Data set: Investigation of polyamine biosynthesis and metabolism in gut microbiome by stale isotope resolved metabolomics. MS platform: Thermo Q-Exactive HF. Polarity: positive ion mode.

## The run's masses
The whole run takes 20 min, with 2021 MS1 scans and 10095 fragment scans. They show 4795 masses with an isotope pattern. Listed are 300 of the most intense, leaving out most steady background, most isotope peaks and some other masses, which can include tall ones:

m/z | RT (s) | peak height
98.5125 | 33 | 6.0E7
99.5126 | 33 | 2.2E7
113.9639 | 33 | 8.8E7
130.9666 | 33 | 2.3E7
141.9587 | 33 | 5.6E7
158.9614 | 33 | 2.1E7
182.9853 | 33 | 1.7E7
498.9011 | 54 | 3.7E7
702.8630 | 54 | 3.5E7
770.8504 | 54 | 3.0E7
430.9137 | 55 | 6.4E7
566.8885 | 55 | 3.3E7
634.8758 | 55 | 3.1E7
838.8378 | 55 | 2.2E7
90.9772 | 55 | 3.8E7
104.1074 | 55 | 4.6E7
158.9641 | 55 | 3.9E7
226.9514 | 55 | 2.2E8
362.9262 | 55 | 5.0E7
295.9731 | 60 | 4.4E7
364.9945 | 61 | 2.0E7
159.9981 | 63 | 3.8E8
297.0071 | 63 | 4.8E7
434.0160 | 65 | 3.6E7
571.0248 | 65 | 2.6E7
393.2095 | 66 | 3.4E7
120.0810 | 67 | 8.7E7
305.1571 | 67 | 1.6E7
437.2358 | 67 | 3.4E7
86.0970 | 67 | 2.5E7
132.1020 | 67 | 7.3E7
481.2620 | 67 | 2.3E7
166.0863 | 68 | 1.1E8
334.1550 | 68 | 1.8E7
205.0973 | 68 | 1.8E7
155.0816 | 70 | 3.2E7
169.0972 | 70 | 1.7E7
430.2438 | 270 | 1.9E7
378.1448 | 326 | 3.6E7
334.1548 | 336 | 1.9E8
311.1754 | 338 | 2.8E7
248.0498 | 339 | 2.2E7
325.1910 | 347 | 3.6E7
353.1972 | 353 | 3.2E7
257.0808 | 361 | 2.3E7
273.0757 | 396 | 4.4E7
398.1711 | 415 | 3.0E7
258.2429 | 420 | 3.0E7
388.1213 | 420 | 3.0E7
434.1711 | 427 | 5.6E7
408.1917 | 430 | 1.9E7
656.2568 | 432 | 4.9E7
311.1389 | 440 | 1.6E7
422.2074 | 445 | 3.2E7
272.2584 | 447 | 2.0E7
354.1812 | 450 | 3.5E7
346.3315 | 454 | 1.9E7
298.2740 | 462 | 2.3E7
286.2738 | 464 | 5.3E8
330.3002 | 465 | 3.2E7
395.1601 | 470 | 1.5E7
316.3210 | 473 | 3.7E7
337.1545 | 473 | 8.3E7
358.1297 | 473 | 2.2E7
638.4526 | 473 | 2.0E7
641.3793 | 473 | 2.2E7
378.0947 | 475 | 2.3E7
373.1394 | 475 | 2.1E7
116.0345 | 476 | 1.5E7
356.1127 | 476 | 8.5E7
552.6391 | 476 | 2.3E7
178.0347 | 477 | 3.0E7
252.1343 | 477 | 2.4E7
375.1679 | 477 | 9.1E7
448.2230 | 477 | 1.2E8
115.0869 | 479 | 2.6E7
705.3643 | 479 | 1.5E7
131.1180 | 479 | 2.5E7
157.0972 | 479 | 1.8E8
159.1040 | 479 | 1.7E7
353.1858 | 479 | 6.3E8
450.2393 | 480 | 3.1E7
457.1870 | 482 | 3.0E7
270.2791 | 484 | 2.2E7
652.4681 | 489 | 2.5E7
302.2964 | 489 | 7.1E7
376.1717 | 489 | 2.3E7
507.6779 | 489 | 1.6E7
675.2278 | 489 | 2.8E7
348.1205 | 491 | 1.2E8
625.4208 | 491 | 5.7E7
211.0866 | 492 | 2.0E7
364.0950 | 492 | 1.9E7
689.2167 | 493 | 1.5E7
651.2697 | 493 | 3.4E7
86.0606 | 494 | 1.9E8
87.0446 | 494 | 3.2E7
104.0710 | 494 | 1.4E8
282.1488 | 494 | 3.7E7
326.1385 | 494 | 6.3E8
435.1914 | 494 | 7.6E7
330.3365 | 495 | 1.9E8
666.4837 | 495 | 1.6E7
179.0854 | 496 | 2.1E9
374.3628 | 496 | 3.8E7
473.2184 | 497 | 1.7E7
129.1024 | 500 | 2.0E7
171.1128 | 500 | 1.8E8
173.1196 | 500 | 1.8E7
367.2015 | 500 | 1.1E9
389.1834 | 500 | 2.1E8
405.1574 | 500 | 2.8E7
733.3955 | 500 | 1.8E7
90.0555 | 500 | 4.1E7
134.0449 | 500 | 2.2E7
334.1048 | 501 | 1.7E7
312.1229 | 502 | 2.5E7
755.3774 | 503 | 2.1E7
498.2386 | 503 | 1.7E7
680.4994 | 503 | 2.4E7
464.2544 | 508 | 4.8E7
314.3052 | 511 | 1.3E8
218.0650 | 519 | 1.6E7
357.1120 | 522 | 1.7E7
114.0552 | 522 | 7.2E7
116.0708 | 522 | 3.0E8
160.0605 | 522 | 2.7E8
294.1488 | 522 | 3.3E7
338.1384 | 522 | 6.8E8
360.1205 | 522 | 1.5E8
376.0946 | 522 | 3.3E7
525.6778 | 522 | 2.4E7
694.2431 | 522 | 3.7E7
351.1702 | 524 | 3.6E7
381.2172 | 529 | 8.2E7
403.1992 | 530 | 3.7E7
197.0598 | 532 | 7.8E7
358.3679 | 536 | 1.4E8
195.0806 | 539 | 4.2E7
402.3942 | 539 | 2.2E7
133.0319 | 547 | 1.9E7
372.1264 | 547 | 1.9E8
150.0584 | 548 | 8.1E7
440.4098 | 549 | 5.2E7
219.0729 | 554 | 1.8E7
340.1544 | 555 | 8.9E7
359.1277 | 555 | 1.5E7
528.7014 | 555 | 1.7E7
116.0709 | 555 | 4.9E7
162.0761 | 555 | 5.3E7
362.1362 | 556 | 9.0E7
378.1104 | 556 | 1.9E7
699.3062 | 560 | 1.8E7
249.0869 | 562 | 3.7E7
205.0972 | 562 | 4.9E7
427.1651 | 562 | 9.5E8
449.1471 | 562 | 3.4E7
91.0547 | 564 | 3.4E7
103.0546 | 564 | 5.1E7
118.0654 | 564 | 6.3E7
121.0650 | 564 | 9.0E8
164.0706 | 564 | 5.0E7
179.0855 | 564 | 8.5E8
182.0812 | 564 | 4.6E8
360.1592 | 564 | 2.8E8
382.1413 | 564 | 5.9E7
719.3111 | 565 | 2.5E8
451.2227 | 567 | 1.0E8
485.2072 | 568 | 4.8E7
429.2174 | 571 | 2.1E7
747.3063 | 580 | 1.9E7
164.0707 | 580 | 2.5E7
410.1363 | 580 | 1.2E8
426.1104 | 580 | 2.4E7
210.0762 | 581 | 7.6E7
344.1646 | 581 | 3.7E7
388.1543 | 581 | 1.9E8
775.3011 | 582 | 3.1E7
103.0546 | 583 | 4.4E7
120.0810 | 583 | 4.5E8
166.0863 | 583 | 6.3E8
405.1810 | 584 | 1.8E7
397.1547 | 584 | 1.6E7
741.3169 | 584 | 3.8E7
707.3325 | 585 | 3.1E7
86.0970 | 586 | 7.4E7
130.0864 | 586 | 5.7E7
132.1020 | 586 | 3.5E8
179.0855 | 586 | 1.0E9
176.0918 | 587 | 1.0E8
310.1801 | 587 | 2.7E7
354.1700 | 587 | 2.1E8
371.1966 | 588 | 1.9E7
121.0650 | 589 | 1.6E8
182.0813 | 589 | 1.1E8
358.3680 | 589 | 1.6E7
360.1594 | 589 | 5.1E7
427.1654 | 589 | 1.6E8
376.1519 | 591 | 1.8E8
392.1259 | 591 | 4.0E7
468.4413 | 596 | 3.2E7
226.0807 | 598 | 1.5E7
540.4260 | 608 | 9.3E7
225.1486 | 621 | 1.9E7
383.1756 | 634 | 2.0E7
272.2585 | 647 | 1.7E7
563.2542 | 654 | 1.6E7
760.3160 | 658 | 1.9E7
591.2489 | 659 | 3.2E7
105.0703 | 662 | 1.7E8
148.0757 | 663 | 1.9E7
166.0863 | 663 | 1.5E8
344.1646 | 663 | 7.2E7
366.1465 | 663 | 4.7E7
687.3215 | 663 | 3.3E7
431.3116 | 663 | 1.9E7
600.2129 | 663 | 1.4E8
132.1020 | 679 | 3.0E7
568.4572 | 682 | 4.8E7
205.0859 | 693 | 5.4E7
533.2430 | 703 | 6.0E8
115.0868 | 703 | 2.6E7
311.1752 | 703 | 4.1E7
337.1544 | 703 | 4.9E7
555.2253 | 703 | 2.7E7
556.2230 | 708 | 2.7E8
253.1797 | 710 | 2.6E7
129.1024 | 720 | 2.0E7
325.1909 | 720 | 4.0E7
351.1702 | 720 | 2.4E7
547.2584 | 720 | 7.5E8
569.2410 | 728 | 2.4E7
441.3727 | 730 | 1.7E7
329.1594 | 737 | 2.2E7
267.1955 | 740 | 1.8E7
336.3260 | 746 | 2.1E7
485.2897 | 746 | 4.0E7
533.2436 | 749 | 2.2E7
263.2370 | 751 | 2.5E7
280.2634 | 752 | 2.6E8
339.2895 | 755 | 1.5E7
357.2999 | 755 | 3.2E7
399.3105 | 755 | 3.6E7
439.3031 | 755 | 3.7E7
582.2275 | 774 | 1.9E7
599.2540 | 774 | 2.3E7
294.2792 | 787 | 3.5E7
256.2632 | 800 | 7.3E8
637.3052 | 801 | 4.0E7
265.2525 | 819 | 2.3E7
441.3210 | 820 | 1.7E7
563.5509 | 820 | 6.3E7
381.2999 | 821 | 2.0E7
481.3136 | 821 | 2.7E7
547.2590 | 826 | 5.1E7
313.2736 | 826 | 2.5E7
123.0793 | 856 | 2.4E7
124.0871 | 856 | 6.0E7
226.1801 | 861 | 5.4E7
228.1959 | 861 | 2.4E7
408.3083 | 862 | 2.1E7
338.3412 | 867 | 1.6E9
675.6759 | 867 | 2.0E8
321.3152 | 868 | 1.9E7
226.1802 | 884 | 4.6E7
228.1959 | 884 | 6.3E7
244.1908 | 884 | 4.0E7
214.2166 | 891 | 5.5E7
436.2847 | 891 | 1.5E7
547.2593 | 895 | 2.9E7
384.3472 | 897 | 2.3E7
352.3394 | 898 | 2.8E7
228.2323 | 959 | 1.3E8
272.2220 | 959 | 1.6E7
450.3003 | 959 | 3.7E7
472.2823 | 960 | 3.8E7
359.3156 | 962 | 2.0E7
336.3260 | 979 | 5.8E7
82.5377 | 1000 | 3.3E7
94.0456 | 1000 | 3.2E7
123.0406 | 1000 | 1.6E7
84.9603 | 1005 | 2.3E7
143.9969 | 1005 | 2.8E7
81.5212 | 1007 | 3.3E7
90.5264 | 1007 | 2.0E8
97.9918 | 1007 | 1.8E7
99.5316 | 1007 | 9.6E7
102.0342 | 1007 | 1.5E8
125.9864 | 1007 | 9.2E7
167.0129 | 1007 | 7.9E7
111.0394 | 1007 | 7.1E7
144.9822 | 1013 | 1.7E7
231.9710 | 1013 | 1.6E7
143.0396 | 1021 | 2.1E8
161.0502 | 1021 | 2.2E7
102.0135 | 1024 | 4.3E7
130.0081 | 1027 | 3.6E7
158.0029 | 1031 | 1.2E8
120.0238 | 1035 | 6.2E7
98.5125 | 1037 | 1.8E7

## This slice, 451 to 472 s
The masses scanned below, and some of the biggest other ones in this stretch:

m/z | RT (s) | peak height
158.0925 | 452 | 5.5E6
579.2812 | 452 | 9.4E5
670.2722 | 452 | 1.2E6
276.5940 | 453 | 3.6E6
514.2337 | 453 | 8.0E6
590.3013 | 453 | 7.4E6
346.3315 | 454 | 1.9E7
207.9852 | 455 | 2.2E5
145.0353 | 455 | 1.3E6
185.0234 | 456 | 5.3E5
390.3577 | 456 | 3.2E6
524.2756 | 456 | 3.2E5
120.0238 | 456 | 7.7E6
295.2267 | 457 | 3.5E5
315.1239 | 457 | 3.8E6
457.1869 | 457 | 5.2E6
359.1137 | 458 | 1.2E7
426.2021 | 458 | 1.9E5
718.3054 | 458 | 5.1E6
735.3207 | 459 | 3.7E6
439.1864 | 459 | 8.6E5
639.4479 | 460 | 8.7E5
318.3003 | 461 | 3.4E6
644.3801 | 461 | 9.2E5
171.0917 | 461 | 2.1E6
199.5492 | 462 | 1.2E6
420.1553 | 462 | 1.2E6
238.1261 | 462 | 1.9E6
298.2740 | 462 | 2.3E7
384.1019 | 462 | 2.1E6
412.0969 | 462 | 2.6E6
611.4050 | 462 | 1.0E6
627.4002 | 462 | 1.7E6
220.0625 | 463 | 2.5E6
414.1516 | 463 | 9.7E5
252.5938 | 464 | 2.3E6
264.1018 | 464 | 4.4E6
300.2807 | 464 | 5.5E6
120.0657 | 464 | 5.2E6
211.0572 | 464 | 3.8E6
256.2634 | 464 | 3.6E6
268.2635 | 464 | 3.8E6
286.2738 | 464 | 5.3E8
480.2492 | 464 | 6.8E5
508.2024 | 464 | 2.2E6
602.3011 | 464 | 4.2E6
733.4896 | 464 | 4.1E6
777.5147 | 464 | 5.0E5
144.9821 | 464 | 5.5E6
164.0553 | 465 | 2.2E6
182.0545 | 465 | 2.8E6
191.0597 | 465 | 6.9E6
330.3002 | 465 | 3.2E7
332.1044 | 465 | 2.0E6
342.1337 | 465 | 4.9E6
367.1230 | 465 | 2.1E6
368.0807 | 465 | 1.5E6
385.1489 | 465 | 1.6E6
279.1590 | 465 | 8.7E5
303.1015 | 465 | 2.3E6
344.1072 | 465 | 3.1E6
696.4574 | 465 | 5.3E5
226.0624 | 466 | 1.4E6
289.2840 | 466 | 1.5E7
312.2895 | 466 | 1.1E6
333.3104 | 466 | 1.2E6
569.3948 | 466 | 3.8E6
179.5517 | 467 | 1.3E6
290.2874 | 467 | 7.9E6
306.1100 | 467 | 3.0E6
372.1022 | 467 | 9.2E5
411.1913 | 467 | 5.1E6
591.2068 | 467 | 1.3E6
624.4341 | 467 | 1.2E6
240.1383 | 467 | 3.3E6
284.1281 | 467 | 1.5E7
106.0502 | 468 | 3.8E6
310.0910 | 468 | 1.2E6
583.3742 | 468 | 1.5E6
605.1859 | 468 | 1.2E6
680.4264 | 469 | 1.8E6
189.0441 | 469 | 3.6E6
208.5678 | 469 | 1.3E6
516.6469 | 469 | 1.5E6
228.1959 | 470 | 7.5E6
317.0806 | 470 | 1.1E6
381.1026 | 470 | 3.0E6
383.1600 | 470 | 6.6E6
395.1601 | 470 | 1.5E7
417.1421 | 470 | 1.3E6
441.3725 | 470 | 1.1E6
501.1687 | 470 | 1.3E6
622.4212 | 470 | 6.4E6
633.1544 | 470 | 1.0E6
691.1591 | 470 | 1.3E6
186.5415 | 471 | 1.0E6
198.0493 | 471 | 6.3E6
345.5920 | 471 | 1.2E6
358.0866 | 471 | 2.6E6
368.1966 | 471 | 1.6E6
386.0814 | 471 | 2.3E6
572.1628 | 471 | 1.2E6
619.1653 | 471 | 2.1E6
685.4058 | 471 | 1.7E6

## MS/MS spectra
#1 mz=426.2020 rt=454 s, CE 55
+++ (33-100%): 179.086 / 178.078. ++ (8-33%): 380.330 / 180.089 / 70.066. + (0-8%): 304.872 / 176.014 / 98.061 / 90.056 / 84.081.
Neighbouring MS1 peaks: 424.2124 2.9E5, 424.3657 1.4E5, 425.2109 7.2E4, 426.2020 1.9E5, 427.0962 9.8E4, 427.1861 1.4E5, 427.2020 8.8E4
Ion formula probably C23H28N3O5+.
Annotated peaks:
70.066 C4H8N+
84.081 C5H10N+
90.056 C3H8NO2+
98.061 C5H8NO+
178.078 C14H10+•
179.086 C14H11+

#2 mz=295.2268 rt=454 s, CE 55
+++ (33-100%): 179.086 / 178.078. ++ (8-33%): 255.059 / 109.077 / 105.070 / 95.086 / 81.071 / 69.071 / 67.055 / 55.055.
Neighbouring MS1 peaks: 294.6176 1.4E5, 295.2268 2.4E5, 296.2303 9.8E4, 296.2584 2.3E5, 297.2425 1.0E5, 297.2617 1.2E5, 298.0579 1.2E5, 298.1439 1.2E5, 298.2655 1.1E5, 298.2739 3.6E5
Likely formula C18H30O3 ([M+H]+, ion C18H31O3+). Some main peaks are unassigned, so the spectrum may be mixed.

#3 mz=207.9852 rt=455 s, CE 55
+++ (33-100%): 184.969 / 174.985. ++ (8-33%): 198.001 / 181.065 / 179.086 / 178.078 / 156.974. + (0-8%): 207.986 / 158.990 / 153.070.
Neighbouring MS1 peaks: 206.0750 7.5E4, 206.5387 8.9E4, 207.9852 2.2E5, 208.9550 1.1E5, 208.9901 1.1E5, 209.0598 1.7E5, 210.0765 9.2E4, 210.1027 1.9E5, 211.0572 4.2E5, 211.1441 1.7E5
Reads as inorganic or metal-containing ion.

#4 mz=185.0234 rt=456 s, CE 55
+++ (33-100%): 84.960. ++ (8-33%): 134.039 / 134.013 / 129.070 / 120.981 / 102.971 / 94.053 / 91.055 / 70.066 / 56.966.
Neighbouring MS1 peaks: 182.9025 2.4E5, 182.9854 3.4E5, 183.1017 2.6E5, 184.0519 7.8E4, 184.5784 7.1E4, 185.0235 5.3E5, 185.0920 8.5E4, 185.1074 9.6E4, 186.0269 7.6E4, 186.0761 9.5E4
Unassigned.

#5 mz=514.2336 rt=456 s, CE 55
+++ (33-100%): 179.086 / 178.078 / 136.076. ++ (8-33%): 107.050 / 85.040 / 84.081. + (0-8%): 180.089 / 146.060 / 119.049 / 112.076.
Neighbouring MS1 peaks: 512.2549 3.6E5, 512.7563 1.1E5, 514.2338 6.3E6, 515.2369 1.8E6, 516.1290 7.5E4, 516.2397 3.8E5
Low-mass fragments fit 107.050 C7H7O+, 85.040 C3H5N2O+, 84.081 C5H10N+.

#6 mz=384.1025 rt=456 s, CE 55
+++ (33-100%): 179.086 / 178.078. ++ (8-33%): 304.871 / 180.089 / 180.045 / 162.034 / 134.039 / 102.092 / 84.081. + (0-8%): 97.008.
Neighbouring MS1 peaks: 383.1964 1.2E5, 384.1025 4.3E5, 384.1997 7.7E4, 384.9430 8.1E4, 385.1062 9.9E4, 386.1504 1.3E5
Tentative formulas, best first: C16H19FN3O5S+, score 0.22. Low-mass fragments fit 102.092 C5H12NO+, 84.081 C5H10N+.

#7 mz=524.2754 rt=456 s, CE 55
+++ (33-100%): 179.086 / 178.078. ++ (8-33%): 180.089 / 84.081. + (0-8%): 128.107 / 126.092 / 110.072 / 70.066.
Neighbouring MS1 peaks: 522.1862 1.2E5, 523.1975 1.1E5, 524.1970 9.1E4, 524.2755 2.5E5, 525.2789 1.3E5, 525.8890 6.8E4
Ion formula probably C29H38N3O6+.
Annotated peaks:
84.081 C5H10N+
126.092 C7H12NO+
178.078 C14H10+•
179.086 C14H11+

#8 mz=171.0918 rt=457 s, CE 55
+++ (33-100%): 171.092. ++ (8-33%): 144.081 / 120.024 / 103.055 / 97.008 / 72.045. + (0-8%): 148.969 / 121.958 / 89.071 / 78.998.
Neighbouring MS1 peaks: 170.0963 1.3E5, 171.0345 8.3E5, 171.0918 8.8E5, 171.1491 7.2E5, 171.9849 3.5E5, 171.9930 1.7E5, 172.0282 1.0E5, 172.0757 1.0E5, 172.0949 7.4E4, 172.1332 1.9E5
Ion formula probably C11H11N2+. This spectrum alone may not be enough to confirm it. The spectrum may be mixed.

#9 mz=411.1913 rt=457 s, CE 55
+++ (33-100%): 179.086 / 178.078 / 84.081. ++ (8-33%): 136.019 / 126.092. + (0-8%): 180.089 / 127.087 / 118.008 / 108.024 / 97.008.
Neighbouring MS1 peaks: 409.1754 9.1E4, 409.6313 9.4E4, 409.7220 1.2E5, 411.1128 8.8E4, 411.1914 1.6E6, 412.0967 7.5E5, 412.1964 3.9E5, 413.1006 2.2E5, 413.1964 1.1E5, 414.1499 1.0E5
Likely formula C23H26N2O5 ([M+H]+, ion C23H27N2O5+). Class: Fluorenes.
Ranked candidates for C23H26N2O5 [M+H]+:
0.26 CC(=O)NCCCCC(NC(=O)OCC1c2ccccc2-c2ccccc21)C(=O)O
0.09 CC(=O)NC(CCCCNC(=O)OCC1c2ccccc2-c2ccccc21)C(=O)O (in silico)
0.65 not listed
Annotated peaks:
84.081 C5H10N+
126.092 C7H12NO+
178.078 C14H10+•
179.086 C14H11+

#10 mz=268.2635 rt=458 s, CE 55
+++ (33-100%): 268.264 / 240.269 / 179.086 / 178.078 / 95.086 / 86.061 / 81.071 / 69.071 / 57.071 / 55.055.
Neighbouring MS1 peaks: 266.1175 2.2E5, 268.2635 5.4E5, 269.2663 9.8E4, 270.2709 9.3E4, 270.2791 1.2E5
Composition C17H34NO+; not identified further.
Annotated peaks:
55.055 C4H7+
57.071 C4H9+
69.071 C5H9+
81.071 C6H9+
86.061 C4H8NO+
95.086 C7H11+
240.269 C16H34N+ (loss of CO)
268.264 C17H34NO+ precursor

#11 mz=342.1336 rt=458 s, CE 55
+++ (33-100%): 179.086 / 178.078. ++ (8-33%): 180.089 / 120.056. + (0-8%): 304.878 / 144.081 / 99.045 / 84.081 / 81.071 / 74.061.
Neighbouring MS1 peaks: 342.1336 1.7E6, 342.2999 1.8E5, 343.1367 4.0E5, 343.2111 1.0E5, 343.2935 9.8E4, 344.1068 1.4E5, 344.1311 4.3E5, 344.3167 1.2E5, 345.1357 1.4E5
Composition C19H20NO5+; not identified further. Class: Fluorenes.
Annotated peaks:
74.061 C3H8NO+
81.071 C6H9+
84.081 C5H10N+
144.081 C10H10N+
178.078 C14H10+•
179.086 C14H11+

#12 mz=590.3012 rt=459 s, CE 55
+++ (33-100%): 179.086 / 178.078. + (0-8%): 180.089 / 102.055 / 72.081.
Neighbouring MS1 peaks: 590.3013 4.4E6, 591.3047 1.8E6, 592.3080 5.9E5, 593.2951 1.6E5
Ion formula probably C37H40N3O4+.
Ranked candidates for C37H39N3O4 [M+H]+:
0.09 CN(CCCNC(=O)OCC1c2ccccc2-c2ccccc21)CCCNC(=O)OCC1c2ccccc2-c2ccccc21 (in silico)
0.05 O=C(NCCCCNCCCNC(=O)OCC1c2ccccc2-c2ccccc21)OCC1c2ccccc2-c2ccccc21 (in silico)
0.03 NCCCNCCCCN(C(=O)OCC1c2ccccc2-c2ccccc21)C(=O)OCC1c2ccccc2-c2ccccc21
0.83 not listed
Annotated peaks:
72.081 C4H10N+
178.078 C14H10+•
179.086 C14H11+

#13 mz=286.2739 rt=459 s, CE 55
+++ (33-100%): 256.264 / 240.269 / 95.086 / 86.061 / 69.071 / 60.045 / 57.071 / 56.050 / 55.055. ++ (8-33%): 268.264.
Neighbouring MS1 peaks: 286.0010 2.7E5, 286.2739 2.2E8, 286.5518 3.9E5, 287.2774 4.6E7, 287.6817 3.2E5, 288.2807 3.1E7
Composition C17H36NO2+; not identified further.
Annotated peaks:
55.055 C4H7+
56.050 C3H6N+
57.071 C4H9+
60.045 C2H6NO+
69.071 C5H9+
86.061 C4H8NO+
95.086 C7H11+
240.269 C16H34N+ (loss of CH2O2)
256.264 C16H34NO+ (loss of CH2O)
268.264 C17H34NO+ (loss of H2O)

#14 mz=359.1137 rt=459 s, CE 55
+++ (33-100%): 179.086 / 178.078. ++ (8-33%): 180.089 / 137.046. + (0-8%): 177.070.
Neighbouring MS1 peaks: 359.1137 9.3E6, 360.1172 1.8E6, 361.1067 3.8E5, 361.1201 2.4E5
Likely formula C20H14N4O3 ([M+H]+, ion C20H15N4O3+).
Ranked candidates for C20H14N4O3 [M+H]+:
0.15 O=C(OCC1c2ccccc2-c2ccccc21)n1cnc2c(=O)[nH]cnc21 (in silico)
0.85 not listed
Annotated peaks:
137.046 C5H5N4O+
178.078 C14H10+•
179.086 C14H11+

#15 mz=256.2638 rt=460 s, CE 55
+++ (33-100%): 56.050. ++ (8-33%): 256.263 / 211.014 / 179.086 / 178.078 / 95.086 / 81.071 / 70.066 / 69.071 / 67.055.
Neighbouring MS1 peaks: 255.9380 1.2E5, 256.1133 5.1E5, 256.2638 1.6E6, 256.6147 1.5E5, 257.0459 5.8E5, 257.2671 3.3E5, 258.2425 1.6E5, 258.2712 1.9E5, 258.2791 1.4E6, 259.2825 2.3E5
Likely formula C16H33NO ([M+H]+, ion C16H34NO+).
Annotated peaks:
56.050 C3H6N+
67.055 C5H7+
69.071 C5H9+
70.066 C4H8N+
81.071 C6H9+
95.086 C7H11+
256.263 C16H34NO+ precursor

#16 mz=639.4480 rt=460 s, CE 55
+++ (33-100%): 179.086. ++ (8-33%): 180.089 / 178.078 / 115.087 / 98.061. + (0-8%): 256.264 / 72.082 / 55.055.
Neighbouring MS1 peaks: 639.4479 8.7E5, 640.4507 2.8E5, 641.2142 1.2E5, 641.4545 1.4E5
Low-mass fragments fit 115.087 C5H11N2O+, 98.061 C5H8NO+.

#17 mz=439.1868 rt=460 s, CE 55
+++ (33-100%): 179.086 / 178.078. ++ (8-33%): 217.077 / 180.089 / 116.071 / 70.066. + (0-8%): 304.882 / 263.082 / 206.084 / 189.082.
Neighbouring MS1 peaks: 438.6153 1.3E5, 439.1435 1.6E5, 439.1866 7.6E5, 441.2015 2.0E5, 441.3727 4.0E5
Ion formula probably C24H27N2O6+.
Ranked candidates for C24H26N2O6 [M+H]+:
0.31 C=CCOC(=O)NCCCC(NC(=O)OCC1c2ccccc2-c2ccccc21)C(=O)O
0.10 CC(C)(C)OC(=O)N1CCN(C(=O)OCC2c3ccccc3-c3ccccc32)C1C(=O)O
0.04 C=CCOC(=O)NC(CCCNC(=O)OCC1c2ccccc2-c2ccccc21)C(=O)O
0.03 CC(NC(=O)OCC1c2ccccc2-c2ccccc21)C(=O)N1C(C(=O)O)COC1(C)C
0.52 not listed
Annotated peaks:
70.066 C4H8N+
116.071 C5H10NO2+
178.078 C14H10+•
179.086 C14H11+
217.077 C15H9N2+
263.082 C16H11N2O2+

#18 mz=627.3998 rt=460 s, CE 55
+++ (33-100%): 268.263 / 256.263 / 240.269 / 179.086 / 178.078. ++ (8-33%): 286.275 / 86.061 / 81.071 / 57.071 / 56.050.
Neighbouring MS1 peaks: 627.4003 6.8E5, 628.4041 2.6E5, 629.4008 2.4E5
Low-mass fragments fit 86.061 C4H8NO+, 81.071 C6H9+.

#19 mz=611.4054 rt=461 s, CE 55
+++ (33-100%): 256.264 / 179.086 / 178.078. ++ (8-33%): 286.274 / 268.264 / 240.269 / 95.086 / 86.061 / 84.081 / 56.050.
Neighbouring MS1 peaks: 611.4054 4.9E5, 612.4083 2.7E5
Low-mass fragments fit 95.086 C7H11+, 86.061 C4H8NO+, 84.081 C5H10N+.

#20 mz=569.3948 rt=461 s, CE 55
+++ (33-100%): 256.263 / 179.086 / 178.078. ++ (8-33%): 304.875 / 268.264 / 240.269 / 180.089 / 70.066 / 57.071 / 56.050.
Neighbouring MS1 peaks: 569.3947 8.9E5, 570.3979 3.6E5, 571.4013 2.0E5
Unassigned.

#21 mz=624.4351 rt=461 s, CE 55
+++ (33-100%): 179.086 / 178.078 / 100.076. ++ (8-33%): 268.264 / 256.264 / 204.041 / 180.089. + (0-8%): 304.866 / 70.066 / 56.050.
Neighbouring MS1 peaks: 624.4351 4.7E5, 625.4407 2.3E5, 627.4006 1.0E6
Low-mass fragments fit 100.076 C5H10NO+, 70.066 C4H8N+.

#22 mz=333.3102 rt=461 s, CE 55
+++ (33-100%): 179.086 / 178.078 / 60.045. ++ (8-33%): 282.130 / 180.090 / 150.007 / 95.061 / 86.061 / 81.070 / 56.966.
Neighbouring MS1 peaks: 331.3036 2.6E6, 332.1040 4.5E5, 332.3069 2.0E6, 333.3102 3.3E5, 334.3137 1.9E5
Low-mass fragments fit 95.061 C5H7N2+, 86.061 C4H8NO+, 81.070 C6H9+.

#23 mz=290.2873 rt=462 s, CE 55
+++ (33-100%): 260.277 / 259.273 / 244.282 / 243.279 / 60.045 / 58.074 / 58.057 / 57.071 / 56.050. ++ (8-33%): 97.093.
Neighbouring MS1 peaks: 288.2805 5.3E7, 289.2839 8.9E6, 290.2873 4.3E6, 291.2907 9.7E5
Mass differences fit CH2O to 260.277, CH2O2 to 244.282.

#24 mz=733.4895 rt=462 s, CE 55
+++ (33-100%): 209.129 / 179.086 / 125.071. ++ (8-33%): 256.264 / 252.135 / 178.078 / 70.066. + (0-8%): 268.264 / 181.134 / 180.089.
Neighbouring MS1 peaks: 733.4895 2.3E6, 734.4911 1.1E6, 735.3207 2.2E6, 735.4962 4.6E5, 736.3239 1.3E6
Low-mass fragments fit 125.071 C6H9N2O+, 70.066 C4H8N+.

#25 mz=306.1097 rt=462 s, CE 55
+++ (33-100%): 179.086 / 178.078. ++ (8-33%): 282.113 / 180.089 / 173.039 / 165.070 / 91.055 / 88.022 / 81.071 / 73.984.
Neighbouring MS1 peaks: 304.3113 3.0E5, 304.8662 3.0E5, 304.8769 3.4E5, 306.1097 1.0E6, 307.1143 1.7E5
Composition C17H17NNaO3+; not identified further. This ion alone may not settle the call.
Annotated peaks:
81.071 C6H9+
91.055 C7H7+
178.078 C14H10+•
179.086 C14H11+
282.113 C17H16NO3+ (loss of HNa)

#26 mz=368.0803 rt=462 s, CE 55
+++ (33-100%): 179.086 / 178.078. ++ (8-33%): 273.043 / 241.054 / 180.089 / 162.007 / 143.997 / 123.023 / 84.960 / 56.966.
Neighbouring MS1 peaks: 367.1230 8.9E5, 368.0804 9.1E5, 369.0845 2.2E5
Tentative formulas, best first: C16H16ClFN3O4+, score 0.29.

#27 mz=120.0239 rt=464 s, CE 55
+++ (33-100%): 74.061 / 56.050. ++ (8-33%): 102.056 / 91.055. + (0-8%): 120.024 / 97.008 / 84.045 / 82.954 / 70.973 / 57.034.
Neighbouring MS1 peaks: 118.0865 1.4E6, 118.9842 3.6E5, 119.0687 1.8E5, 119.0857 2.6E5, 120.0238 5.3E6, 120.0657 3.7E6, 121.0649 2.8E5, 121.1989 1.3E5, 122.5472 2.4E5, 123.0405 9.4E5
No annotation.

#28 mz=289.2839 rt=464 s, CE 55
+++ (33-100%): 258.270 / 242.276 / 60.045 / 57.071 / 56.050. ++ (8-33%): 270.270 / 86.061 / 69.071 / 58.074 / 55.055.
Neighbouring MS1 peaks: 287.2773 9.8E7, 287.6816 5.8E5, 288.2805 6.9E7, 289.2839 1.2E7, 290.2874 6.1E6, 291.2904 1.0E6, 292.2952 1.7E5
Low-mass fragments fit 86.061 C4H8NO+, 69.071 C5H9+.

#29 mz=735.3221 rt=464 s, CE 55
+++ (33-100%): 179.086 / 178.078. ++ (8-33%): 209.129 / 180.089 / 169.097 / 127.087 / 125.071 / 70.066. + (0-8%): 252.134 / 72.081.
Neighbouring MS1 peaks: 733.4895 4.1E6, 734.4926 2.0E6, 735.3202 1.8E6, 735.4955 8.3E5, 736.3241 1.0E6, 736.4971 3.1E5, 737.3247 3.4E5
Tentative formulas, best first: C31H44FN10O10+, score 0.12. Low-mass fragments fit 127.087 C6H11N2O+, 125.071 C6H9N2O+, 70.066 C4H8N+.

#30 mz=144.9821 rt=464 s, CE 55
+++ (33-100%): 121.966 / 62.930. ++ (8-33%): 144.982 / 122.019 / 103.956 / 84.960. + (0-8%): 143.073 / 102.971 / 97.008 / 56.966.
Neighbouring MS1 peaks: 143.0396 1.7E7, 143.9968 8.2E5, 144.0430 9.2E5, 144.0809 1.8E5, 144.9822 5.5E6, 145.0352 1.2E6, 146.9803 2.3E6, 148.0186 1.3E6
Reads as inorganic or metal-containing ion.

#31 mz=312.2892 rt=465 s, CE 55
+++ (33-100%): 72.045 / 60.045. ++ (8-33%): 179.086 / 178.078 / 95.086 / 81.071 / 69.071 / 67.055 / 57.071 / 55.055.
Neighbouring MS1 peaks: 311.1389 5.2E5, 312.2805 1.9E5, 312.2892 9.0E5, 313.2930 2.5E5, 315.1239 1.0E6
A weak lead: SPB 19:1;O3, C19H39NO3, [M+H-H2O]+.
Annotated peaks:
55.055 C4H7+
57.071 C4H9+
60.045 C2H6NO+
67.055 C5H7+
69.071 C5H9+
72.045 C3H6NO+
81.071 C6H9+
95.086 C7H11+

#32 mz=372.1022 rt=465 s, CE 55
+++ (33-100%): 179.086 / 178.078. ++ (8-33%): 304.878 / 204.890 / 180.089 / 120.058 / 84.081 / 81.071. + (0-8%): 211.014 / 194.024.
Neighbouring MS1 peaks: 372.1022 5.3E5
Low-mass fragments fit 84.081 C5H10N+, 81.071 C6H9+.

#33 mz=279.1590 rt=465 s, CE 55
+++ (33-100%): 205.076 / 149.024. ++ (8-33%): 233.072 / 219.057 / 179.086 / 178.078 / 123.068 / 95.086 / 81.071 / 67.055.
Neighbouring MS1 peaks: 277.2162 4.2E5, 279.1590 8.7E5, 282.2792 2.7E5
Composition C16H23O4+; not identified further. Class: Benzene and substituted derivatives.
Ranked candidates for C16H22O4 [M+H]+:
0.22 Dibutyl phthalate, CCCCOC(=O)c1ccccc1C(=O)OCCCC
0.09 Octyl hydrogen phthalate, CCCCCCCCOC(=O)c1ccccc1C(=O)O
0.06 Diisobutyl phthalate, CC(C)COC(=O)c1ccccc1C(=O)OCC(C)C
0.04 2-Methyl butyl propyl phthalate, CCCOC(=O)c1ccccc1C(=O)OCC(C)CC
0.03 Butyl isobutyl phthalate, CCCCOC(=O)c1ccccc1C(=O)OCC(C)C
0.56 not listed
Annotated peaks:
67.055 C5H7+
81.071 C6H9+
95.086 C7H11+
149.024 C8H5O3+
178.078 C14H10+•
179.086 C14H11+

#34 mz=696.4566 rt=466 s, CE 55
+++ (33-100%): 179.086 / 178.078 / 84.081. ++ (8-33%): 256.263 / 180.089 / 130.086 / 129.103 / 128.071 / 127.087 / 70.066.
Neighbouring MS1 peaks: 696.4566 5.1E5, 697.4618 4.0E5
Low-mass fragments fit 130.086 C6H12NO2+, 129.103 C6H13N2O+, 127.087 C6H11N2O+, 84.081 C5H10N+, 70.066 C4H8N+.

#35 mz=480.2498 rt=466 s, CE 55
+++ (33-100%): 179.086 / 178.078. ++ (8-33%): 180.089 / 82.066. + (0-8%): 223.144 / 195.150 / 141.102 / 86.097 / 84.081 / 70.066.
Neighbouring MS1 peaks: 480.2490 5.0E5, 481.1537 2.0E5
Ion formula probably C27H34N3O5+.
Annotated peaks:
82.066 C5H8N+
84.081 C5H10N+
178.078 C14H10+•
179.086 C14H11+

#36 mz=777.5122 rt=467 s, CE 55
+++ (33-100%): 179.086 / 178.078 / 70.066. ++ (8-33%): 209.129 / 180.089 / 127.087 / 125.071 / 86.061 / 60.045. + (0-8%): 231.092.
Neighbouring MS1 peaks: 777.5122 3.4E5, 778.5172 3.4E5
Low-mass fragments fit 127.087 C6H11N2O+, 125.071 C6H9N2O+, 86.061 C4H8NO+, 70.066 C4H8N+.

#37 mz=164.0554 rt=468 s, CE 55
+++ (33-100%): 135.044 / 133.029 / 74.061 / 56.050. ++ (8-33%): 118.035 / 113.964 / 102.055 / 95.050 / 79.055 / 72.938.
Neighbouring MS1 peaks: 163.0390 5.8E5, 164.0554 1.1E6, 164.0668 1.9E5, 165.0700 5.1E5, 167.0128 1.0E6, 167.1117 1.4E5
Low-mass fragments fit 102.055 C4H8NO2+, 95.050 C6H7O+, 79.055 C6H7+, 74.061 C3H8NO+.

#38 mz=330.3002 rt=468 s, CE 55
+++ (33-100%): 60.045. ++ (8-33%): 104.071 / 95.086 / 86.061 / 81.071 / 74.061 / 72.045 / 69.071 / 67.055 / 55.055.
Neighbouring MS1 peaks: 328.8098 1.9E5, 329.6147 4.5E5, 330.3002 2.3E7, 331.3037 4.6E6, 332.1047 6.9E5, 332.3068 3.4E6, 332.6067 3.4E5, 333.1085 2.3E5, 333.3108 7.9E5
Comes out with scan 31, and the two masses fit one molecule, C19H39NO3, as [M+H-H2O]+ there and [M+H]+ here. A weak lead: SPB 19:1;O3, C19H39NO3, [M+H]+.
Annotated peaks:
55.055 C4H7+
60.045 C2H6NO+
67.055 C5H7+
69.071 C5H9+
72.045 C3H6NO+
74.061 C3H8NO+
81.071 C6H9+
86.061 C4H8NO+
95.086 C7H11+
104.071 C4H10NO2+

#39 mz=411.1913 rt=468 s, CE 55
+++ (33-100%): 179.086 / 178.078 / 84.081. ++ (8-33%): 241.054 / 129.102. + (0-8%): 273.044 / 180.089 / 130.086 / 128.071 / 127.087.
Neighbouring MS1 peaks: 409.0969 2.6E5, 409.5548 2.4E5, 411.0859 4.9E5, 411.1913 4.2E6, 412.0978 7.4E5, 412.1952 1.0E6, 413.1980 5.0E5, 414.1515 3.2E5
Likely formula C23H26N2O5 ([M+H]+, ion C23H27N2O5+).
Ranked candidates for C23H26N2O5 [M+H]+:
0.26 CC(=O)NCCCCC(NC(=O)OCC1c2ccccc2-c2ccccc21)C(=O)O
0.09 CC(=O)NC(CCCCNC(=O)OCC1c2ccccc2-c2ccccc21)C(=O)O (in silico)
0.65 not listed
Annotated peaks:
84.081 C5H10N+
127.087 C6H11N2O+
128.071 C6H10NO2+
129.102 C6H13N2O+
130.086 C6H12NO2+
178.078 C14H10+•
179.086 C14H11+

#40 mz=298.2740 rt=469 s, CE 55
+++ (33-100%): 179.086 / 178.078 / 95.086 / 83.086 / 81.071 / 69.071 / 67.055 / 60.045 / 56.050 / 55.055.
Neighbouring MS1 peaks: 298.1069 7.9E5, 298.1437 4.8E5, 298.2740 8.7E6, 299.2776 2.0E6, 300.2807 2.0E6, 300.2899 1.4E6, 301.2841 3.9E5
[M+H]+ of C18H35NO2; a weak lead is 2-amino-1-hydroxyoctadec-11-en-3-one, CCCCCCC=CCCCCCCCC(=O)C(N)CO or something close to it.
Ranked candidates for C18H35NO2 [M+H]+:
0.48 2-amino-1-hydroxyoctadec-11-en-3-one, CCCCCCC=CCCCCCCCC(=O)C(N)CO
0.52 not listed
Annotated peaks:
55.055 C4H7+
56.050 C3H6N+
60.045 C2H6NO+
67.055 C5H7+
69.071 C5H9+
81.071 C6H9+
83.086 C6H11+
95.086 C7H11+

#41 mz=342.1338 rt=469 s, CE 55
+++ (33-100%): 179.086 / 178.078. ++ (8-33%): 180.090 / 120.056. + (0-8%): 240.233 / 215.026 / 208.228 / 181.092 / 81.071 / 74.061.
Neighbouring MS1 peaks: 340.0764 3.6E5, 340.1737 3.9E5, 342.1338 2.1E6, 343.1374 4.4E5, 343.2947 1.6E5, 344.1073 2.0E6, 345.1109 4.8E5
Composition C19H20NO5+; not identified further.
Annotated peaks:
74.061 C3H8NO+
81.071 C6H9+
178.078 C14H10+•
179.086 C14H11+

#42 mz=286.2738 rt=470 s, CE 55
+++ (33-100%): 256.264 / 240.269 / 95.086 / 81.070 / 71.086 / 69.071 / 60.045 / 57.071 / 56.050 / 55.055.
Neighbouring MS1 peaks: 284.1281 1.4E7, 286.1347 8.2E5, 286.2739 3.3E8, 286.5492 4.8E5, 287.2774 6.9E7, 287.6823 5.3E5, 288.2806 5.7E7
Composition C17H36NO2+; not identified further.
Annotated peaks:
55.055 C4H7+
56.050 C3H6N+
57.071 C4H9+
60.045 C2H6NO+
69.071 C5H9+
71.086 C5H11+
81.070 C6H9+
95.086 C7H11+
256.264 C16H34NO+ (loss of CH2O)

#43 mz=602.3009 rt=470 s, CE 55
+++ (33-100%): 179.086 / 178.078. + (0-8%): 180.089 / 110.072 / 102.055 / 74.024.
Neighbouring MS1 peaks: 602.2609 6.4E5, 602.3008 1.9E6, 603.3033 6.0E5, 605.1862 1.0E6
Tentative formulas, best first: C30H44N5O6S+, score 0.11. Low-mass fragments fit 110.072 C5H8N3+.

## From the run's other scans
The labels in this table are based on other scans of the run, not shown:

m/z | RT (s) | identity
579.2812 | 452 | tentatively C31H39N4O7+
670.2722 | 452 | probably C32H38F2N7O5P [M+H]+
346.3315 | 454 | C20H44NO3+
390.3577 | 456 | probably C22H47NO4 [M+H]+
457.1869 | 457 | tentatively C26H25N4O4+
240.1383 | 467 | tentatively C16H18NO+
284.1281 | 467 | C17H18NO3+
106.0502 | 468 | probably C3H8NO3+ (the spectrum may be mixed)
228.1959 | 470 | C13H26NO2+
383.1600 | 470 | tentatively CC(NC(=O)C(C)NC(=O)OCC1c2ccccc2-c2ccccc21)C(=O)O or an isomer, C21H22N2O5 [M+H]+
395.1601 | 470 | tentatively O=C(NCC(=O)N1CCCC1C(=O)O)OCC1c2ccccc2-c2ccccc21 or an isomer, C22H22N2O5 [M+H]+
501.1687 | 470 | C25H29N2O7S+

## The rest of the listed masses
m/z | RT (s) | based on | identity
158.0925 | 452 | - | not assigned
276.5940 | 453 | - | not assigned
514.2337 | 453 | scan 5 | not assigned
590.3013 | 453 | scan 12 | tentatively C37H40N3O4+
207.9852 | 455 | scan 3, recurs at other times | probably an inorganic or metal-containing ion (perhaps background, or a peak's tail)
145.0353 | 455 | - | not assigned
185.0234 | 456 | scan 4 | not assigned
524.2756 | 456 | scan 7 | tentatively C29H38N3O6+
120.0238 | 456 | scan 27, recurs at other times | not assigned (perhaps background, or a peak's tail)
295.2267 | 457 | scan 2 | probably C18H30O3 [M+H]+ (the spectrum may be mixed)
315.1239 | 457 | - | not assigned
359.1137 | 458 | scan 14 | probably C20H14N4O3 [M+H]+
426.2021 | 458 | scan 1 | tentatively C23H28N3O5+
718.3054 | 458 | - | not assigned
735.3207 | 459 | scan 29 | not assigned
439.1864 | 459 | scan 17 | tentatively C24H27N2O6+
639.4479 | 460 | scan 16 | not assigned
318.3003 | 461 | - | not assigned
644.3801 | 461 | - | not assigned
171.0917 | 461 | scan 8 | tentatively C11H11N2+ (the spectrum may be mixed)
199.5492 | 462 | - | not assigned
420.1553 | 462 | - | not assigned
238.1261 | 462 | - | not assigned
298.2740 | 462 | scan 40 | tentatively 2-amino-1-hydroxyoctadec-11-en-3-one or an isomer, C18H35NO2 [M+H]+
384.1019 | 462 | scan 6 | not assigned
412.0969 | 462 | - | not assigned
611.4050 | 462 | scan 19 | not assigned
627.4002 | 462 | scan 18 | not assigned
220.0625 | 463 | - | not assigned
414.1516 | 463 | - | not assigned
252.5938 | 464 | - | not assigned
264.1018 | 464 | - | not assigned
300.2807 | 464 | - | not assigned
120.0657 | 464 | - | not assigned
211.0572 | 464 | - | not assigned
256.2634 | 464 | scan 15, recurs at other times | probably C16H33NO [M+H]+ (perhaps background, or a peak's tail)
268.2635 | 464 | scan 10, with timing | C17H34NO+, probably an in-source fragment of the molecule that gives 286.2738 (C17H36NO2+)
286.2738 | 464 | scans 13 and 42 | C17H36NO2+
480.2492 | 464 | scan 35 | tentatively C27H34N3O5+
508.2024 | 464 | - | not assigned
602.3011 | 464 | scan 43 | not assigned
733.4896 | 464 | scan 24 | not assigned
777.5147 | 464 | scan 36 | not assigned
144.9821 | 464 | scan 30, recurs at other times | probably an inorganic or metal-containing ion (perhaps background, or a peak's tail)
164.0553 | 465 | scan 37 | not assigned
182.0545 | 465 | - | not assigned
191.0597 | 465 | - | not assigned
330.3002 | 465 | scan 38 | tentatively SPB 19:1;O3, C19H39NO3 [M+H]+
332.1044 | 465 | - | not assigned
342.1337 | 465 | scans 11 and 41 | C19H20NO5+
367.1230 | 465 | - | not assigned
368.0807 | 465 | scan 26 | not assigned
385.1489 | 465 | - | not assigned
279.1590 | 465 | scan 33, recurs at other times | C16H23O4+ (perhaps background, or a peak's tail)
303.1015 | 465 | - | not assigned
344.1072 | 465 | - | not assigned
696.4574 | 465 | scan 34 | not assigned
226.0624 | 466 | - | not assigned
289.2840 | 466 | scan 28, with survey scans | probably an isotope peak of 288.2806
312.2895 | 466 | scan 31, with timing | probably [M+H-H2O]+ of the molecule that gives 330.3002 (tentatively SPB 19:1;O3)
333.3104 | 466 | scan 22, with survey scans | probably an isotope peak of 332.3069
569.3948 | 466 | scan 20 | not assigned
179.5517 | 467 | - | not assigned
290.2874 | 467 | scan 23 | not assigned
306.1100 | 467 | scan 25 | probably C17H17NNaO3+
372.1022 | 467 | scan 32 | not assigned
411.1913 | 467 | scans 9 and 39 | probably C23H26N2O5 [M+H]+
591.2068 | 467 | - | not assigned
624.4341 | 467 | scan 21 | not assigned
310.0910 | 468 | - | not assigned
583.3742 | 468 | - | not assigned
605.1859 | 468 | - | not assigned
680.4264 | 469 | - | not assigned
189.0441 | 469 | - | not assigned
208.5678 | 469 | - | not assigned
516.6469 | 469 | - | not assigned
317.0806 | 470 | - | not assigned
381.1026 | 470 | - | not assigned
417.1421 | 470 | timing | probably [M+Na]+ of the molecule that gives 395.1601 (C22H22N2O5)
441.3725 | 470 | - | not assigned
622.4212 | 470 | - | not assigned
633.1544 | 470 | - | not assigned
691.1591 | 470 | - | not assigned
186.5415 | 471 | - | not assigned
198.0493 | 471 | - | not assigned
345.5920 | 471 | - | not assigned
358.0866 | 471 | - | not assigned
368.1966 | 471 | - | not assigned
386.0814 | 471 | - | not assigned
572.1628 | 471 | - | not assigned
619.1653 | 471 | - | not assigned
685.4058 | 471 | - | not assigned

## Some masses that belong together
- At 465 s, 2 masses probably come from one molecule, tentatively SPB 19:1;O3 (C19H39NO3): 330.3002 [M+H]+ and 312.2895 [M+H-H2O]+.
- At 470 s, 2 masses probably come from one molecule, tentatively O=C(NCC(=O)N1CCCC1C(=O)O)OCC1c2ccccc2-c2ccccc21 or an isomer (C22H22N2O5): 395.1601 [M+H]+ and 417.1421 [M+Na]+.